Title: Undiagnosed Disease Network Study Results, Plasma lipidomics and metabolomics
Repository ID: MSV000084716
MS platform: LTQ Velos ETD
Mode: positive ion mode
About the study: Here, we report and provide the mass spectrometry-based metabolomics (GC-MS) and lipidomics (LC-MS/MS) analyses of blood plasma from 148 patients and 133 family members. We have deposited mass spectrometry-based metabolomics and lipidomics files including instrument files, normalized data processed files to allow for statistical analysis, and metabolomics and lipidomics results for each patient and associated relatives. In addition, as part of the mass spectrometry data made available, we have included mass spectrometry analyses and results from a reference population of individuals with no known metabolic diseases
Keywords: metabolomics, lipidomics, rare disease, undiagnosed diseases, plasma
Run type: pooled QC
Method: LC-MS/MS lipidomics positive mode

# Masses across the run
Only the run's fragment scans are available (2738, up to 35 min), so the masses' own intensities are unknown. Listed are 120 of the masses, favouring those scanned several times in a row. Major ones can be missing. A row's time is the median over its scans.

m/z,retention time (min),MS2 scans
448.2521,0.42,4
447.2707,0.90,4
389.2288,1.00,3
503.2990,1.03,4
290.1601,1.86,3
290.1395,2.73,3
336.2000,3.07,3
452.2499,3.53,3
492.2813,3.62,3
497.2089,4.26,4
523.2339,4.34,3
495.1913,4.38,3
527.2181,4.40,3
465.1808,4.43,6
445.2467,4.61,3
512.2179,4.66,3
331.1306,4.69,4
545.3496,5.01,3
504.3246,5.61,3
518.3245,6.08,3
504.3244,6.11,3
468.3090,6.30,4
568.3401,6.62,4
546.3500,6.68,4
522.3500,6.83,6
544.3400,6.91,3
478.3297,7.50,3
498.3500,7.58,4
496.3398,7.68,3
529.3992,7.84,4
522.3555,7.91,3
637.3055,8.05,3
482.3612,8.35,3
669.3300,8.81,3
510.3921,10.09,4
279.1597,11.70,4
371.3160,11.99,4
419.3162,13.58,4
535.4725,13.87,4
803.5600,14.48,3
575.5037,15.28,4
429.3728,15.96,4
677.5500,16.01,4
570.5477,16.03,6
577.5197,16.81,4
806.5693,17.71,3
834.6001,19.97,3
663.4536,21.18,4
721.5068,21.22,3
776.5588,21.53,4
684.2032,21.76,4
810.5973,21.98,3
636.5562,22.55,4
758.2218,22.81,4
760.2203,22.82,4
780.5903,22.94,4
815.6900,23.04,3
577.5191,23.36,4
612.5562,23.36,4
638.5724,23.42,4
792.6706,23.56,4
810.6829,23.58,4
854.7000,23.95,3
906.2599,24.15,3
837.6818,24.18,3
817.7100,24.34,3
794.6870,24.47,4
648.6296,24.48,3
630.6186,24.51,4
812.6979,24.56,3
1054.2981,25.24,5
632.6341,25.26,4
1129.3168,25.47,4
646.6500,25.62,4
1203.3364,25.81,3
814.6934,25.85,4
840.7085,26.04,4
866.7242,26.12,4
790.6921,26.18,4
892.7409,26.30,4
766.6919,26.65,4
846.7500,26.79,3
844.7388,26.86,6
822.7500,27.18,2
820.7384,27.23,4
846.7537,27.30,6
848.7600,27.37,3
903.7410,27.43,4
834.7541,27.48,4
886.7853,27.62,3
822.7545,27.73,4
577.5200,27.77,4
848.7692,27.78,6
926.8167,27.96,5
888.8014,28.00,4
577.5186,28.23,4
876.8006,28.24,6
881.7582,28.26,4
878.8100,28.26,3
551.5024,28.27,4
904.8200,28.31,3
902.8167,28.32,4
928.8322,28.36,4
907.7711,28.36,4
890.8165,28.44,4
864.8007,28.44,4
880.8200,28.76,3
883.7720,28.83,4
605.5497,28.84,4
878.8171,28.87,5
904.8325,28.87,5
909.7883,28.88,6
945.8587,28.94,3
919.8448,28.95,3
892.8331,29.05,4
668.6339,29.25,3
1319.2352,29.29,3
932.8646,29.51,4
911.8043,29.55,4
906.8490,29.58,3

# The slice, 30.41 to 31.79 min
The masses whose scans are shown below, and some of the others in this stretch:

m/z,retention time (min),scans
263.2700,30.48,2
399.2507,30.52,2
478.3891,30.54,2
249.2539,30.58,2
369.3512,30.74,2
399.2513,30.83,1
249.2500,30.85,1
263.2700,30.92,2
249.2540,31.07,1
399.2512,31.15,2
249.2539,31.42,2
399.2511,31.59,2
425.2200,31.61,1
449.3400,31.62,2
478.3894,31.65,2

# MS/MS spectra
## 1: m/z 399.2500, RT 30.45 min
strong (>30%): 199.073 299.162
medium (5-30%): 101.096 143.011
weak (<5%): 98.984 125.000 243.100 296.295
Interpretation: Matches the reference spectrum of Tri(butoxyethyl)phosphate. Formula C18H39O7P, ion [M+H]+, structure CCCCOCCOP(=O)(OCCOCCCC)OCCOCCCC. No standard was run, so an isomer is possible. Class: Organic acids and derivatives / Organic phosphoric acids and derivatives.
Peaks: 98.984: H4O4P+ | 101.096: C6H13O+ from *CCOCCCC | 125.000: C2H6O4P+ | 143.011: C2H8O5P+ | 199.073: C6H16O5P+ | 243.100: C8H20O6P+ | 299.162: C12H28O6P+ from *OP(=O)(OCCOCCCC)OCCOCCCC

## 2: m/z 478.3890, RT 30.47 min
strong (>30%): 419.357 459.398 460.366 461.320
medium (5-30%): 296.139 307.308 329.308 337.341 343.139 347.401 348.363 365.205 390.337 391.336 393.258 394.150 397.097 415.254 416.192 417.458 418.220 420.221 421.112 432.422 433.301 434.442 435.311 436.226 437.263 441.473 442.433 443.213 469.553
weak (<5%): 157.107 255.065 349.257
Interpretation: Tentative composition C29H52NO4+. This scan alone may not settle the call. Some main peaks are unassigned, so the spectrum may be mixed.

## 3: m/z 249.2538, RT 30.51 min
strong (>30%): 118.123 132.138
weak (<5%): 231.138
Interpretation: Fragments with one fitting formula: 132.138 C7H18NO+, 118.123 C6H16NO+.

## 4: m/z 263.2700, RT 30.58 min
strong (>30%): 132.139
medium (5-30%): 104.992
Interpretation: Tentative composition C14H35N2O2+.
Peaks: 132.139: C7H18NO+

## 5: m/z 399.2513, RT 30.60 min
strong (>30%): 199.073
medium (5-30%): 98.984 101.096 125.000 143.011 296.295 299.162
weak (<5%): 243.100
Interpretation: [M+H]+ of C18H39O7P. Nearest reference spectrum Tri(butoxyethyl)phosphate, CCCCOCCOP(=O)(OCCOCCCC)OCCOCCCC; the fit is partial, so an isomer is as likely. Belongs to Organic phosphoric acids and derivatives.
Peaks: 98.984: H4O4P+ | 101.096: C6H13O+ | 125.000: C2H6O4P+ | 143.011: C2H8O5P+ | 199.073: C6H16O5P+ | 243.100: C8H20O6P+ | 299.162: C12H28O6P+

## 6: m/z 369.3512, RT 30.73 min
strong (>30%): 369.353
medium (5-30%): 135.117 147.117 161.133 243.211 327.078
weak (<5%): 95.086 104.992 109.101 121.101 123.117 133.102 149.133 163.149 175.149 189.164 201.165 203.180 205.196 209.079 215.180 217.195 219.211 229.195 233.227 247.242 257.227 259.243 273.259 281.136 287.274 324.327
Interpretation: Ion formula C27H45+; adduct and structure open. Likely class: Steroids and steroid derivatives.
Peaks: 95.086: C7H11+ | 109.101: C8H13+ | 121.101: C9H13+ | 123.117: C9H15+ | 133.102: C10H13+ | 135.117: C10H15+ | 147.117: C11H15+ | 149.133: C11H17+ | 161.133: C12H17+ | 163.149: C12H19+ | 175.149: C13H19+ | 189.164: C14H21+ | 201.165: C15H21+ | 203.180: C15H23+ | 205.196: C15H25+ | 215.180: C16H23+ | 217.195: C16H25+ | 219.211: C16H27+ | 229.195: C17H25+ | 233.227: C17H29+ | 243.211: C18H27+ | 247.242: C18H31+ | 257.227: C19H29+ | 259.243: C19H31+ | 273.259: C20H33+ | 287.274: C21H35+ | 369.353: C27H45+ precursor

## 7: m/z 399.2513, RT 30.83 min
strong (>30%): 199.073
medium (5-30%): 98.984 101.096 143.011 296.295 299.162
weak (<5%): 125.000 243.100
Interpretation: C18H39O7P, [M+H]+: Tri(butoxyethyl)phosphate or an isomer (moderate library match). CCCCOCCOP(=O)(OCCOCCCC)OCCOCCCC. Compound class: Organic acids and derivatives > Organic phosphoric acids and derivatives.
Peaks: 98.984: H4O4P+ | 101.096: C6H13O+ | 125.000: C2H6O4P+ | 143.011: C2H8O5P+ | 199.073: C6H16O5P+ | 243.100: C8H20O6P+ | 299.162: C12H28O6P+

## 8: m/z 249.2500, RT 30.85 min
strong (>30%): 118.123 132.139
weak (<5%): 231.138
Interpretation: No annotation.

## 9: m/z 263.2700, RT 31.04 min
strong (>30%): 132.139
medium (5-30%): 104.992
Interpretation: Tentative composition C14H35N2O2+.
Peaks: 132.139: C7H18NO+

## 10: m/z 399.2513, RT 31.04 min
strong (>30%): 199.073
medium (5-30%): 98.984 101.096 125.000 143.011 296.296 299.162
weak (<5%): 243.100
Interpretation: C18H39O7P, [M+H]+: Tri(butoxyethyl)phosphate or an isomer (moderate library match). O(CCOCCCC)P(=O)(OCCOCCCC)OCCOCCCC. Class: Organic acids and derivatives / Organic phosphoric acids and derivatives.
Peaks: 98.984: H4O4P+ | 101.096: C6H13O+ | 125.000: C2H6O4P+ | 143.011: C2H8O5P+ | 199.073: C6H16O5P+ | 243.100: C8H20O6P+ | 299.162: C12H28O6P+

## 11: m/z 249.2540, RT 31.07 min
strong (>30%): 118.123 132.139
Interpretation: Fragments with one fitting formula: 132.139 C7H18NO+, 118.123 C6H16NO+.

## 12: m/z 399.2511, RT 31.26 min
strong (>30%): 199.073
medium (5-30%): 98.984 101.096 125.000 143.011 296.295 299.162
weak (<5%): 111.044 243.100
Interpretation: Tentative: Tri(butoxyethyl)phosphate (C18H39O7P, [M+H]+), C(CC)COCCOP(=O)(OCCOCCCC)OCCOCCCC, or a close isomer. (Organic acids and derivatives > Organic phosphoric acids and derivatives).
Peaks: 98.984: H4O4P+ | 101.096: C6H13O+ | 125.000: C2H6O4P+ | 143.011: C2H8O5P+ | 199.073: C6H16O5P+ | 243.100: C8H20O6P+ | 299.162: C12H28O6P+

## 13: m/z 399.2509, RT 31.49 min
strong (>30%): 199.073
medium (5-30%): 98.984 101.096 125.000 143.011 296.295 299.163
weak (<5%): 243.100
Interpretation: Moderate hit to Tri(butoxyethyl)phosphate, C(COCCCC)OP(=O)(OCCOCCCC)OCCOCCCC; C18H39O7P as [M+H]+. The formula is firmer than the structure. Compound class: Organic phosphoric acids and derivatives.
Peaks: 125.000: C2H6O4P+ | 143.011: C2H8O5P+ | 199.073: C6H16O5P+ | 243.100: C8H20O6P+ | 299.163: C12H28O6P+

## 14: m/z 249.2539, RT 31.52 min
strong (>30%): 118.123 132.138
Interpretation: Fragments with one fitting formula: 132.138 C7H18NO+, 118.123 C6H16NO+.

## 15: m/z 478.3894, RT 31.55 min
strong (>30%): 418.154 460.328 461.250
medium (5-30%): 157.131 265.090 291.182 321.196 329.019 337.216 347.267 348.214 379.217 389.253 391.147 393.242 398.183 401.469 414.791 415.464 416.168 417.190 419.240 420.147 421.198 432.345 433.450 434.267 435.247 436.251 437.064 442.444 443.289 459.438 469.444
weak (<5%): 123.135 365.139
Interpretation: Tentative composition C29H52NO4+. Some main peaks are unassigned, so the spectrum may be mixed.

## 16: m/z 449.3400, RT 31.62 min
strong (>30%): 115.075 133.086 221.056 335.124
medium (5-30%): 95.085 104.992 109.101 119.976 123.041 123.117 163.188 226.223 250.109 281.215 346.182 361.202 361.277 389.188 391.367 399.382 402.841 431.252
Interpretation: Tentative composition C26H45N2O4+. This scan alone may not settle the call.

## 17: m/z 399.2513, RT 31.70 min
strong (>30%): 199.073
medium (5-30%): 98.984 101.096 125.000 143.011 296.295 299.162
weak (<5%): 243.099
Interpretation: Tentative: Tri(butoxyethyl)phosphate (C18H39O7P, [M+H]+), CCCCOCCOP(=O)(OCCOCCCC)OCCOCCCC, or a close isomer. Class: Organic acids and derivatives / Organic phosphoric acids and derivatives.
Peaks: 98.984: H4O4P+ | 101.096: C6H13O+ | 125.000: C2H6O4P+ | 143.011: C2H8O5P+ | 199.073: C6H16O5P+ | 243.099: C8H20O6P+ | 299.162: C12H28O6P+

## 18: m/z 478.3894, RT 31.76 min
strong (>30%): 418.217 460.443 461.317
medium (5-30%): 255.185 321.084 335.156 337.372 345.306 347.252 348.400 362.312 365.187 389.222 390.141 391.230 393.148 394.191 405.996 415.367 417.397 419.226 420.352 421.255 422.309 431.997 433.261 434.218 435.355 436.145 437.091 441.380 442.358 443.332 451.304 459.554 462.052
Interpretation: Tentative composition C29H52NO4+. Some main peaks are unassigned, so the spectrum may be mixed.

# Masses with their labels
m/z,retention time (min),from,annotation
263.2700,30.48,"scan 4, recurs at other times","tentatively C14H35N2O2+ (perhaps background, or a peak's tail)"
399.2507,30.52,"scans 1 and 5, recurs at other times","putatively Tri(butoxyethyl)phosphate, C18H39O7P [M+H]+, usually a lab contaminant (perhaps background, or a peak's tail)"
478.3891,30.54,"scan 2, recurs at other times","tentatively C29H52NO4+ (the spectrum may be mixed) (perhaps background, or a peak's tail)"
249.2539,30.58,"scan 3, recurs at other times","unknown (perhaps background, or a peak's tail)"
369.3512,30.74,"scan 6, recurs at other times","C27H45+ (perhaps background, or a peak's tail)"
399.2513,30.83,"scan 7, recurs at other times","tentatively Tri(butoxyethyl)phosphate or an isomer, C18H39O7P [M+H]+, usually a lab contaminant (perhaps background, or a peak's tail)"
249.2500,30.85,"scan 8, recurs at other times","unknown (perhaps background, or a peak's tail)"
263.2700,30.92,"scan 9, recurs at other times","tentatively C14H35N2O2+ (perhaps background, or a peak's tail)"
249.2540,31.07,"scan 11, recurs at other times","unknown (perhaps background, or a peak's tail)"
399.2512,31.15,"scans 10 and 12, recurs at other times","tentatively Tri(butoxyethyl)phosphate or an isomer, C18H39O7P [M+H]+, usually a lab contaminant (perhaps background, or a peak's tail)"
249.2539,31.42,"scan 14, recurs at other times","unknown (perhaps background, or a peak's tail)"
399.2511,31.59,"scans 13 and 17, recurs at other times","tentatively Tri(butoxyethyl)phosphate or an isomer, C18H39O7P [M+H]+, usually a lab contaminant (perhaps background, or a peak's tail)"
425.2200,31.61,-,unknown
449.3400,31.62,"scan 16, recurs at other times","tentatively C26H45N2O4+ (perhaps background, or a peak's tail)"
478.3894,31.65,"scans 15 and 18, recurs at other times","tentatively C29H52NO4+ (the spectrum may be mixed) (perhaps background, or a peak's tail)"